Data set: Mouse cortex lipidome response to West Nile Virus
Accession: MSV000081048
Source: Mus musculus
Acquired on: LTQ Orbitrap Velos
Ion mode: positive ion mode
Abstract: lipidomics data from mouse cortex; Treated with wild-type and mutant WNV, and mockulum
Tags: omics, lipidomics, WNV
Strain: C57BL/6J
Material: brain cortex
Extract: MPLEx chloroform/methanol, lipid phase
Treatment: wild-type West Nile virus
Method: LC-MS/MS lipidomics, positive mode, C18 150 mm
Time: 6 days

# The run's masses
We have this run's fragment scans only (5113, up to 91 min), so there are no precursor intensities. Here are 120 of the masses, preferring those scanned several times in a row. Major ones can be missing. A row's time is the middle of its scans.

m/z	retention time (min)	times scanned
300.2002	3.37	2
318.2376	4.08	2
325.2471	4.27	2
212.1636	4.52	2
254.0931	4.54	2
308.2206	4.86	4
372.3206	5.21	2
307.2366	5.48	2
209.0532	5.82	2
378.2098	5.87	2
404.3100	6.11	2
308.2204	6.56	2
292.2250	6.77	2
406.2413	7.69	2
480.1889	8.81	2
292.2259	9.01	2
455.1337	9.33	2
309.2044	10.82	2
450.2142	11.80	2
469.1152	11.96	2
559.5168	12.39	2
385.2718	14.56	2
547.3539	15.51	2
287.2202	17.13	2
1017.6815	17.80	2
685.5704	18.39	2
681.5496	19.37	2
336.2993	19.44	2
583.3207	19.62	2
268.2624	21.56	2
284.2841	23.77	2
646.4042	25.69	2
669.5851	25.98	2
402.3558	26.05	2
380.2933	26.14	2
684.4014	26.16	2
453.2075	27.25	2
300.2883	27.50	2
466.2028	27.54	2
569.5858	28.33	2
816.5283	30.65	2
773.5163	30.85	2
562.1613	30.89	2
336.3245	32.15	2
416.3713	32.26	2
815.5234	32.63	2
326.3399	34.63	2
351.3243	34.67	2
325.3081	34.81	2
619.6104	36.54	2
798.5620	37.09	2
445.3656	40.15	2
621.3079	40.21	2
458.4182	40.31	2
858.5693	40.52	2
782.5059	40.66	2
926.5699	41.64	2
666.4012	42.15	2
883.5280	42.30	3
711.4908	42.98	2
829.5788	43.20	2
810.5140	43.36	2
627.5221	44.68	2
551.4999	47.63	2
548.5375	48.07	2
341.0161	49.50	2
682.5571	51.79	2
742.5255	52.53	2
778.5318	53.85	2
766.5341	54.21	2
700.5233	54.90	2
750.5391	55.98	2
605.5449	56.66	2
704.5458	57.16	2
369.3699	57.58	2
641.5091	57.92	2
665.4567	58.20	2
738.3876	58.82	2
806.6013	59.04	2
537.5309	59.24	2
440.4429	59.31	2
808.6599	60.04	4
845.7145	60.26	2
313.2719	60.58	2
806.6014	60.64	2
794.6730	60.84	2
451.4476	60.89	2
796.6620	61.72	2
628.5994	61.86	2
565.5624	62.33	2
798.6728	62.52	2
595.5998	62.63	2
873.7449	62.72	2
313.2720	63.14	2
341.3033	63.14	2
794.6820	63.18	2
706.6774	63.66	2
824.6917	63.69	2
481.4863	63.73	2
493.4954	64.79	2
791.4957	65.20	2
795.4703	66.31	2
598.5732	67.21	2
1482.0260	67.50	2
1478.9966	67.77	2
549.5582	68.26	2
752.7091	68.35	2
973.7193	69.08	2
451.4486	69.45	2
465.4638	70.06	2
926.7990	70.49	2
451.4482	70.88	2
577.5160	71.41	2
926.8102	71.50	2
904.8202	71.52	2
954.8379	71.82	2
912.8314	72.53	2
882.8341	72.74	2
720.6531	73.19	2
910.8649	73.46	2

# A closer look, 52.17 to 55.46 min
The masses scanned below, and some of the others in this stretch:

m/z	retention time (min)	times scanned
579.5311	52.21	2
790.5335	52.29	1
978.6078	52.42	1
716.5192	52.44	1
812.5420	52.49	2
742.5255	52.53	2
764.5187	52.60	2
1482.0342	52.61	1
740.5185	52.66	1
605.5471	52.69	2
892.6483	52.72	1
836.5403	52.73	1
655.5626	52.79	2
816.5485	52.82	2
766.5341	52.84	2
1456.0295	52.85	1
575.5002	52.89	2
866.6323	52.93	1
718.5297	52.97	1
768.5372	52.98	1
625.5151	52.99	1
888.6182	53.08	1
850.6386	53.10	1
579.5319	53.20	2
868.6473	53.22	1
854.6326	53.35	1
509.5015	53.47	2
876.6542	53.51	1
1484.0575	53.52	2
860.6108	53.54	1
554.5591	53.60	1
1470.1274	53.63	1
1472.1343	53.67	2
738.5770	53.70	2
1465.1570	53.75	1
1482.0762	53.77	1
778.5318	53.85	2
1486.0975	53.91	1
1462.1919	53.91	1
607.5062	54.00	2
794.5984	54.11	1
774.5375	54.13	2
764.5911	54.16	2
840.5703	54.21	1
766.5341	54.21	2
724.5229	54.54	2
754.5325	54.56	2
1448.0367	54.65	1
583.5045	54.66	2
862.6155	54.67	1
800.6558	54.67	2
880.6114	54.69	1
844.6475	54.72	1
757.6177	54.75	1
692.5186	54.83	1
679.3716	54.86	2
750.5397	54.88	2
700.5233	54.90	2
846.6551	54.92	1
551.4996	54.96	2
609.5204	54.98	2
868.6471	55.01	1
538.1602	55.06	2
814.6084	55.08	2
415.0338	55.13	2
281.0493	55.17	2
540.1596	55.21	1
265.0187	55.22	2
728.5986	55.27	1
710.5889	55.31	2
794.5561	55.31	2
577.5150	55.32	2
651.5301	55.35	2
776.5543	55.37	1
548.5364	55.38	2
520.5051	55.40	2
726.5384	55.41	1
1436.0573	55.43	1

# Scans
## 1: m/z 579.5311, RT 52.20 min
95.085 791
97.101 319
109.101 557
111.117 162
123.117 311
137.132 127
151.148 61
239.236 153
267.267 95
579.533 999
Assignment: Composition C37H71O4+; not identified further. (p = 1.00).
Peak assignments:
- 579.533 precursor
- 267.267 C18H35O+
- 239.236 C16H31O+
- 151.148 C11H19+
- 137.132 C10H17+
- 123.117 C9H15+
- 111.117 C8H15+
- 109.101 C8H13+
- 97.101 C7H13+
- 95.085 C7H11+

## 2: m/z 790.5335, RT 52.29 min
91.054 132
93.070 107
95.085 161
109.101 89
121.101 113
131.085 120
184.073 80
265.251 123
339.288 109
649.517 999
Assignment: Composition C45H77NO8P+; not identified further. (p = 1.00). Class: Glycerophospholipids.
Peak assignments:
- 649.517 C43H69O4+
- 339.288 C21H39O3+
- 265.251 C18H33O+
- 184.073 C5H15NO4P+
- 131.085 C10H11+
- 121.101 C9H13+
- 109.101 C8H13+
- 95.085 C7H11+
- 93.070 C7H9+
- 91.054 C7H7+

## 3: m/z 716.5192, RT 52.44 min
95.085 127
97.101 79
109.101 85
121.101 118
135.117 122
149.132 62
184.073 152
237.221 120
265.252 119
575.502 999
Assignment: Composition C39H75NO8P+; not identified further. (p = 1.00). Class: Glycerophospholipids.
Peak assignments:
- 575.502 C37H67O4+
- 265.252 C18H33O+
- 237.221 C16H29O+
- 184.073 C5H15NO4P+
- 149.132 C11H17+
- 135.117 C10H15+
- 121.101 C9H13+
- 109.101 C8H13+
- 97.101 C7H13+
- 95.085 C7H11+

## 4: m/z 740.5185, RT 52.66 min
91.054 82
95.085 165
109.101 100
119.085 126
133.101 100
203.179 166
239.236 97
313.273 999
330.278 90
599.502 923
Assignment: Lipid: PE 36:4 (C41H74NO8P, [M+H]+). Only the total of carbons and double bonds is known.
Peak assignments:
- 599.502 C39H67O4+
- 330.278 C22H36NO+
- 313.273 C19H37O3+
- 239.236 C16H31O+
- 203.179 C15H23+
- 133.101 C10H13+
- 119.085 C9H11+
- 109.101 C8H13+
- 95.085 C7H11+
- 91.054 C7H7+

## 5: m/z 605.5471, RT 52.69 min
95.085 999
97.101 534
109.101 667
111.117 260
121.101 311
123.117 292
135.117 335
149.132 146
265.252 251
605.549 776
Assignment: C39H73O4+; most likely C39H74O5 as [M+H-H2O]+. No structure assigned. (p = 0.95).
Peak assignments:
- 605.549 precursor
- 265.252 C18H33O+
- 149.132 C11H17+
- 135.117 C10H15+
- 123.117 C9H15+
- 121.101 C9H13+
- 111.117 C8H15+
- 109.101 C8H13+
- 97.101 C7H13+
- 95.085 C7H11+

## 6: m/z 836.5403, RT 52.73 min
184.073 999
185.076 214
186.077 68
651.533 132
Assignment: C46H79NO10P+; most likely C46H78NO10P as [M+H]+. No structure assigned. (p = 0.99). Class: Glycerophospholipids.
Peak assignments:
- 184.073 C5H15NO4P+

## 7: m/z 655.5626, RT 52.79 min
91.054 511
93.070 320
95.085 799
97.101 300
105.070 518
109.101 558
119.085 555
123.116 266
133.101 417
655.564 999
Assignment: C43H75O4+; most likely C43H76O5 as [M+H-H2O]+. No structure assigned. (p = 0.97). Class: Glycerolipids.
Peak assignments:
- 655.564 precursor
- 133.101 C10H13+
- 123.116 C9H15+
- 119.085 C9H11+
- 109.101 C8H13+
- 105.070 C8H9+
- 97.101 C7H13+
- 95.085 C7H11+
- 93.070 C7H9+
- 91.054 C7H7+

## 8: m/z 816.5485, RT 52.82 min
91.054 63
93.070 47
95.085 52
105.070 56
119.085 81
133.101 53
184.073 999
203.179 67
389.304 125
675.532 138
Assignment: Composition C47H79NO8P+; not identified further. (p = 1.00). Class: Glycerophospholipids.
Peak assignments:
- 389.304 C25H41O3+
- 203.179 C15H23+
- 184.073 C5H15NO4P+
- 133.101 C10H13+
- 119.085 C9H11+
- 105.070 C8H9+
- 95.085 C7H11+
- 93.070 C7H9+
- 91.054 C7H7+

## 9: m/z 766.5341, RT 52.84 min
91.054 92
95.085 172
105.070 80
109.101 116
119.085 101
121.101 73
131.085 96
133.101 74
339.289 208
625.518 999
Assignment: [M+H]+ of PE 38:5, C43H76NO8P (rule-based lipid annotation).
Peak assignments:
- 625.518 C41H69O4+
- 339.289 C21H39O3+
- 133.101 C10H13+
- 131.085 C10H11+
- 121.101 C9H13+
- 119.085 C9H11+
- 109.101 C8H13+
- 105.070 C8H9+
- 95.085 C7H11+
- 91.054 C7H7+

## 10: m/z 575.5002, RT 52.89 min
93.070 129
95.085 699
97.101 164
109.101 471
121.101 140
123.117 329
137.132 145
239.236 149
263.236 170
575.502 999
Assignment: Composition C37H67O4+; not identified further. (p = 0.99). Class: Glycerolipids.
Peak assignments:
- 575.502 precursor
- 263.236 C18H31O+
- 239.236 C16H31O+
- 137.132 C10H17+
- 123.117 C9H15+
- 121.101 C9H13+
- 109.101 C8H13+
- 97.101 C7H13+
- 95.085 C7H11+
- 93.070 C7H9+

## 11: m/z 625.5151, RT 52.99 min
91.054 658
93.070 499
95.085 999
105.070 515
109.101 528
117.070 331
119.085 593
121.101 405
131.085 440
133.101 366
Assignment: C41H69O4+; most likely C41H70O5 as [M+H-H2O]+. No structure assigned. (p = 0.97).
Peak assignments:
- 133.101 C10H13+
- 131.085 C10H11+
- 121.101 C9H13+
- 119.085 C9H11+
- 117.070 C9H9+
- 109.101 C8H13+
- 105.070 C8H9+
- 95.085 C7H11+
- 93.070 C7H9+
- 91.054 C7H7+

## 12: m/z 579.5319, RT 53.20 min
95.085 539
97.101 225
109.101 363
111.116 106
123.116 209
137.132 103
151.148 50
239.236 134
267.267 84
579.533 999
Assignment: Composition C37H71O4+; not identified further. (p = 1.00).
Peak assignments:
- 579.533 precursor
- 267.267 C18H35O+
- 239.236 C16H31O+
- 151.148 C11H19+
- 137.132 C10H17+
- 123.116 C9H15+
- 111.116 C8H15+
- 109.101 C8H13+
- 97.101 C7H13+
- 95.085 C7H11+

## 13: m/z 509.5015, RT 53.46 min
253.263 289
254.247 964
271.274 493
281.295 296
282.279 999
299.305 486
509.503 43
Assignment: C32H65N2O2+; most likely C32H64N2O2 as [M+H]+. No structure assigned. (p = 0.91). Class: Fatty Acyls.
Chance of each structure for C32H64N2O2 [M+H]+:
- N-[2-(tetradecanoylamino)ethyl]hexadecanamide, CCCCCCCCCCCCCCCC(=O)NCCNC(=O)CCCCCCCCCCCCC 50%
- something else 50%
Peak assignments:
- 509.503 precursor
- 299.305 C18H39N2O+
- 282.279 C18H36NO+
- 281.295 C18H37N2+
- 271.274 C16H35N2O+
- 254.247 C16H32NO+
- 253.263 C16H33N2+

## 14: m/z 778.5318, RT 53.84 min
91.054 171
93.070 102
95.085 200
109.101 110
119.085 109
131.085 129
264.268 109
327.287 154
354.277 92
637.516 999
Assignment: [M+H]+ of PE 39:6, C44H76NO8P (rule-based lipid annotation).
Peak assignments:
- 327.287 C20H39O3+
- 264.268 C18H34N+
- 131.085 C10H11+
- 119.085 C9H11+
- 109.101 C8H13+
- 95.085 C7H11+
- 93.070 C7H9+
- 91.054 C7H7+

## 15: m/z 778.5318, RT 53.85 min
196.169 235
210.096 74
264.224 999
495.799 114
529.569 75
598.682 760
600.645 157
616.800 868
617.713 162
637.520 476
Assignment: Lipid: PE 39:6 (C44H76NO8P, [M+H]+).
Peak assignments:
- 637.520 C42H69O4+
- 529.569 C38H73+
- 196.169 C12H22NO+

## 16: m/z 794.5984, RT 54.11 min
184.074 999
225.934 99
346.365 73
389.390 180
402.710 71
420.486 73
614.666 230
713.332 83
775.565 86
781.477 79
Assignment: ether phosphatidylcholine; PC O-38:5; C46H84NO7P; [M+H]+.
Peak assignments:
- 184.074 C5H15NO4P+

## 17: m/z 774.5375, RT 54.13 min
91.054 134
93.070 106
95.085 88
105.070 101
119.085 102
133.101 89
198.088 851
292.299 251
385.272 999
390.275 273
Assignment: [M+H]+ of PE O-40:8, C45H76NO7P; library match, given at the level the spectrum supports. Sum composition; the individual chains are not resolved.
Peak assignments:
- 390.275 C20H41NO4P+
- 385.272 C25H37O3+
- 292.299 C20H38N+
- 198.088 C6H17NO4P+
- 133.101 C10H13+
- 119.085 C9H11+
- 105.070 C8H9+
- 95.085 C7H11+
- 93.070 C7H9+
- 91.054 C7H7+

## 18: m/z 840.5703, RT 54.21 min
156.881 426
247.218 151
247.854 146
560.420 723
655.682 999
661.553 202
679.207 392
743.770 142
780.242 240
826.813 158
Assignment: Best ion formula, uncertain: C46H83NO10P+. Much of the strong signal is not assigned to this ion.

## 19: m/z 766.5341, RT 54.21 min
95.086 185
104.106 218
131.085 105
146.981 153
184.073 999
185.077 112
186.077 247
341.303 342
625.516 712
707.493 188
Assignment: Composition C43H77NO8P+; not identified further. (p = 1.00). Class: Glycerophospholipids.
Peak assignments:
- 625.516 C41H69O4+
- 341.303 C21H41O3+
- 184.073 C5H15NO4P+
- 131.085 C10H11+
- 104.106 C5H14NO+
- 95.086 C7H11+

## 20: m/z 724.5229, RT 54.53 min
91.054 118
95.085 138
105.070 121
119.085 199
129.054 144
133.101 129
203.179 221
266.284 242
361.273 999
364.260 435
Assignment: Composition C41H75NO7P+; not identified further. (p = 1.00). Class: Glycerophospholipids.
Peak assignments:
- 364.260 C18H39NO4P+
- 361.273 C23H37O3+
- 266.284 C18H36N+
- 203.179 C15H23+
- 133.101 C10H13+
- 129.054 C6H9O3+
- 119.085 C9H11+
- 105.070 C8H9+
- 95.085 C7H11+
- 91.054 C7H7+

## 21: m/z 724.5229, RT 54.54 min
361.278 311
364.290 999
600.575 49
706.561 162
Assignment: Composition C41H75NO7P+; not identified further. This scan alone may not settle the call.

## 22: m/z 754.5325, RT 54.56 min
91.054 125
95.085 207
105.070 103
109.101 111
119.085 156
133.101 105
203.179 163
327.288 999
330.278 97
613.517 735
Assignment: Fragments are those of a phosphatidylethanolamine. Mass fits PE 37:4, C42H76NO8P, as [M+H]+.
Peak assignments:
- 613.517 C40H69O4+
- 330.278 C22H36NO+
- 327.288 C20H39O3+
- 203.179 C15H23+
- 133.101 C10H13+
- 119.085 C9H11+
- 109.101 C8H13+
- 105.070 C8H9+
- 95.085 C7H11+
- 91.054 C7H7+

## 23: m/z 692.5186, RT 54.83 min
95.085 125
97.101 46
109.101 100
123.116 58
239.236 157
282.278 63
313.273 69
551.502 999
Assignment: Fragments are those of a phosphatidylethanolamine. Mass fits PE 32:0, C37H74NO8P, as [M+H]+.
Peak assignments:
- 551.502 C35H67O4+
- 313.273 C19H37O3+
- 282.278 C18H36NO+
- 239.236 C16H31O+
- 123.116 C9H15+
- 109.101 C8H13+
- 97.101 C7H13+
- 95.085 C7H11+

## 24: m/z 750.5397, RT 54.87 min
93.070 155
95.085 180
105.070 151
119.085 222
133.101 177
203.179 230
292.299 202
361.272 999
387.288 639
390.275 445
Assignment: Composition C43H77NO7P+; not identified further. (p = 1.00). Class: Glycerophospholipids.
Peak assignments:
- 390.275 C20H41NO4P+
- 387.288 C25H39O3+
- 361.272 C23H37O3+
- 292.299 C20H38N+
- 203.179 C15H23+
- 133.101 C10H13+
- 119.085 C9H11+
- 105.070 C8H9+
- 95.085 C7H11+
- 93.070 C7H9+

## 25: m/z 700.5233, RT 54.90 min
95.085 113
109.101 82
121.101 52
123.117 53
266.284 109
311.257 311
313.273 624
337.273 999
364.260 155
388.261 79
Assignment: C39H75NO7P+; most likely C39H74NO7P as [M+H]+. No structure assigned. (p = 0.98). Class: Glycerophospholipids.
Peak assignments:
- 388.261 C20H39NO4P+
- 364.260 C18H39NO4P+
- 337.273 C21H37O3+
- 313.273 C19H37O3+
- 311.257 C19H35O3+
- 266.284 C18H36N+
- 123.117 C9H15+
- 121.101 C9H13+
- 109.101 C8H13+
- 95.085 C7H11+

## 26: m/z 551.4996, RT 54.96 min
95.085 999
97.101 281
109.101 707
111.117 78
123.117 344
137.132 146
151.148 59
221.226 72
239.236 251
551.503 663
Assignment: Composition C35H67O4+; not identified further. (p = 1.00).
Peak assignments:
- 551.503 precursor
- 239.236 C16H31O+
- 221.226 C16H29+
- 151.148 C11H19+
- 137.132 C10H17+
- 123.117 C9H15+
- 111.117 C8H15+
- 109.101 C8H13+
- 97.101 C7H13+
- 95.085 C7H11+

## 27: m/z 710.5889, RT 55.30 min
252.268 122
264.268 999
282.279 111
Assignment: C42H80NO7+; most likely C42H81NO8 as [M+H-H2O]+. No structure assigned. (p = 0.99). Class: Sphingolipids.
Peak assignments:
- 282.279 C18H36NO+
- 264.268 C18H34N+
- 252.268 C17H34N+

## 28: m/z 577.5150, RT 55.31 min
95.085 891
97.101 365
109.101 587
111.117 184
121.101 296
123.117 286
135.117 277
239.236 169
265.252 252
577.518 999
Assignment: Composition C37H69O4+; not identified further. (p = 1.00). Class: Glycerolipids.
Peak assignments:
- 577.518 precursor
- 265.252 C18H33O+
- 239.236 C16H31O+
- 135.117 C10H15+
- 123.117 C9H15+
- 121.101 C9H13+
- 111.117 C8H15+
- 109.101 C8H13+
- 97.101 C7H13+
- 95.085 C7H11+

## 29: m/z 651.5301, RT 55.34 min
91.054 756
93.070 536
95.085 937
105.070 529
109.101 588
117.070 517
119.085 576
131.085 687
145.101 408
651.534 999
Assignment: C43H71O4+; most likely C43H72O5 as [M+H-H2O]+. No structure assigned. (p = 0.95). Class: Glycerolipids.
Peak assignments:
- 651.534 precursor
- 145.101 C11H13+
- 131.085 C10H11+
- 119.085 C9H11+
- 117.070 C9H9+
- 109.101 C8H13+
- 105.070 C8H9+
- 95.085 C7H11+
- 93.070 C7H9+
- 91.054 C7H7+

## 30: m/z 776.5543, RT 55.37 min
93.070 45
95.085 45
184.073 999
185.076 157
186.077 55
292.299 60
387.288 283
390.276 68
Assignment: Composition C45H79NO7P+; not identified further. (p = 1.00). Class: Glycerophospholipids.
Peak assignments:
- 390.276 C20H41NO4P+
- 387.288 C25H39O3+
- 292.299 C20H38N+
- 184.073 C5H15NO4P+
- 95.085 C7H11+
- 93.070 C7H9+

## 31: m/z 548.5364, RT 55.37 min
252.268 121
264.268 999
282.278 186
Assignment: Fragments are those of a ceramide. Mass fits Cer 18:1;O2/18:0, C36H71NO3, as [M+H-H2O]+.
Peak assignments:
- 282.278 C18H36NO+
- 264.268 C18H34N+
- 252.268 C17H34N+

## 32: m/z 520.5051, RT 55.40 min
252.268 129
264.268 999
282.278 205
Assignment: Fragments are those of a ceramide. Mass fits Cer 18:1;O2/16:0, C34H67NO3, as [M+H-H2O]+.
Peak assignments:
- 282.278 C18H36NO+
- 264.268 C18H34N+
- 252.268 C17H34N+

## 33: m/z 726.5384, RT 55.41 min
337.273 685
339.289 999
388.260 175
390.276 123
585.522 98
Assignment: C41H77NO7P+; most likely C41H76NO7P as [M+H]+. No structure assigned. (p = 0.95). Class: Glycerophospholipids.
Peak assignments:
- 585.522 C39H69O3+
- 390.276 C20H41NO4P+
- 388.260 C20H39NO4P+
- 339.289 C21H39O3+
- 337.273 C21H37O3+

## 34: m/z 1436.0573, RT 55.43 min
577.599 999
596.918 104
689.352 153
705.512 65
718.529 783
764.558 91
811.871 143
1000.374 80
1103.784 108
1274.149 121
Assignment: Best ion formula, uncertain: C78H153N2O16P2+. Another ion of the same compound would help confirm this. Much of the strong signal is not assigned to this ion.

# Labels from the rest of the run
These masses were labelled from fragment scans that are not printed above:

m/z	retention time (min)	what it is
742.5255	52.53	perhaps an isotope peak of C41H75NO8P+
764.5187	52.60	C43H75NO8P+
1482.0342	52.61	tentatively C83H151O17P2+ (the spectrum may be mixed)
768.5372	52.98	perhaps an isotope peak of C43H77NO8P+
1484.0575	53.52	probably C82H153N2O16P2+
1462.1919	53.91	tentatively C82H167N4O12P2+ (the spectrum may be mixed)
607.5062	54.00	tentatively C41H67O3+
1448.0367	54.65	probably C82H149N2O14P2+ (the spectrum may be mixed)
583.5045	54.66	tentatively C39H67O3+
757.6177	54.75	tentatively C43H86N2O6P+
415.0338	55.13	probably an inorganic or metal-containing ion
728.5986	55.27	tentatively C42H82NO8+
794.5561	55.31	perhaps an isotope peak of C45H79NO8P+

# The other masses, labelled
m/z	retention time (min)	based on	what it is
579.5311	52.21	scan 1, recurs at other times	C37H71O4+ (perhaps background, or a peak's tail)
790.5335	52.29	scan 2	C45H77NO8P+
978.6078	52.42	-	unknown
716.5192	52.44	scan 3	C39H75NO8P+
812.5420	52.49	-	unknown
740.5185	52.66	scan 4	PE 36:4, C41H74NO8P [M+H]+
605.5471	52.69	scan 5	probably C39H74O5 [M+H-H2O]+
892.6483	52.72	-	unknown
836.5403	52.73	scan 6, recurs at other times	probably C46H78NO10P [M+H]+ (perhaps background, or a peak's tail)
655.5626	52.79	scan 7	probably C43H76O5 [M+H-H2O]+
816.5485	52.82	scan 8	C47H79NO8P+
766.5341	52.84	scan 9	PE 38:5, C43H76NO8P [M+H]+
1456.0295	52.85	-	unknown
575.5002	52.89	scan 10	C37H67O4+
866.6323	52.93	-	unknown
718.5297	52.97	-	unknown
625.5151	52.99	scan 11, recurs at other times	probably C41H70O5 [M+H-H2O]+ (perhaps background, or a peak's tail)
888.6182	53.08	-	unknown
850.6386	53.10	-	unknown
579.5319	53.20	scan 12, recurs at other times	C37H71O4+ (perhaps background, or a peak's tail)
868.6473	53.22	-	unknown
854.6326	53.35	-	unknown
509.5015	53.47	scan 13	probably C32H64N2O2 [M+H]+
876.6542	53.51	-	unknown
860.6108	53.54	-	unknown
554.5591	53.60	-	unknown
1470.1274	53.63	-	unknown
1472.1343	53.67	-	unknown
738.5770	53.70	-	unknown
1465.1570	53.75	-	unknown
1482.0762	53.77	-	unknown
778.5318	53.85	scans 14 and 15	PE 39:6, C44H76NO8P [M+H]+
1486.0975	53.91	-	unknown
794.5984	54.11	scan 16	PC O-38:5, C46H84NO7P [M+H]+
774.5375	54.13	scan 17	putatively PE O-40:8, C45H76NO7P [M+H]+
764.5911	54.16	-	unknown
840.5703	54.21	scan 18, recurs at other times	tentatively C46H83NO10P+ (the spectrum may be mixed) (perhaps background, or a peak's tail)
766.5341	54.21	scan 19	C43H77NO8P+
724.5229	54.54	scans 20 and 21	C41H75NO7P+
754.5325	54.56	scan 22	PE 37:4, C42H76NO8P [M+H]+
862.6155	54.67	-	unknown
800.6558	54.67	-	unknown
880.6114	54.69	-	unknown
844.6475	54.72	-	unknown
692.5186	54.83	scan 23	PE 32:0, C37H74NO8P [M+H]+
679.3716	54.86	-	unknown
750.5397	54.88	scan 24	C43H77NO7P+
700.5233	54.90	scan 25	probably C39H74NO7P [M+H]+
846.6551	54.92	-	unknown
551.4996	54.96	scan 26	C35H67O4+
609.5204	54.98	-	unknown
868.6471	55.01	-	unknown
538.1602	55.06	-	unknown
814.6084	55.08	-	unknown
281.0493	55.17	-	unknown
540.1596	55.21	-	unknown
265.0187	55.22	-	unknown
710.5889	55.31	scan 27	probably C42H81NO8 [M+H-H2O]+
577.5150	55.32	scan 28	C37H69O4+
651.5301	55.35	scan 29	probably C43H72O5 [M+H-H2O]+
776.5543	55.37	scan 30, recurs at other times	C45H79NO7P+ (perhaps background, or a peak's tail)
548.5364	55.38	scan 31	Cer 18:1;O2/18:0, C36H71NO3 [M+H-H2O]+
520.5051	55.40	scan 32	Cer 18:1;O2/16:0, C34H67NO3 [M+H-H2O]+
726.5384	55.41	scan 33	probably C41H76NO7P [M+H]+
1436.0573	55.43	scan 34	tentatively C78H153N2O16P2+ (the spectrum may be mixed)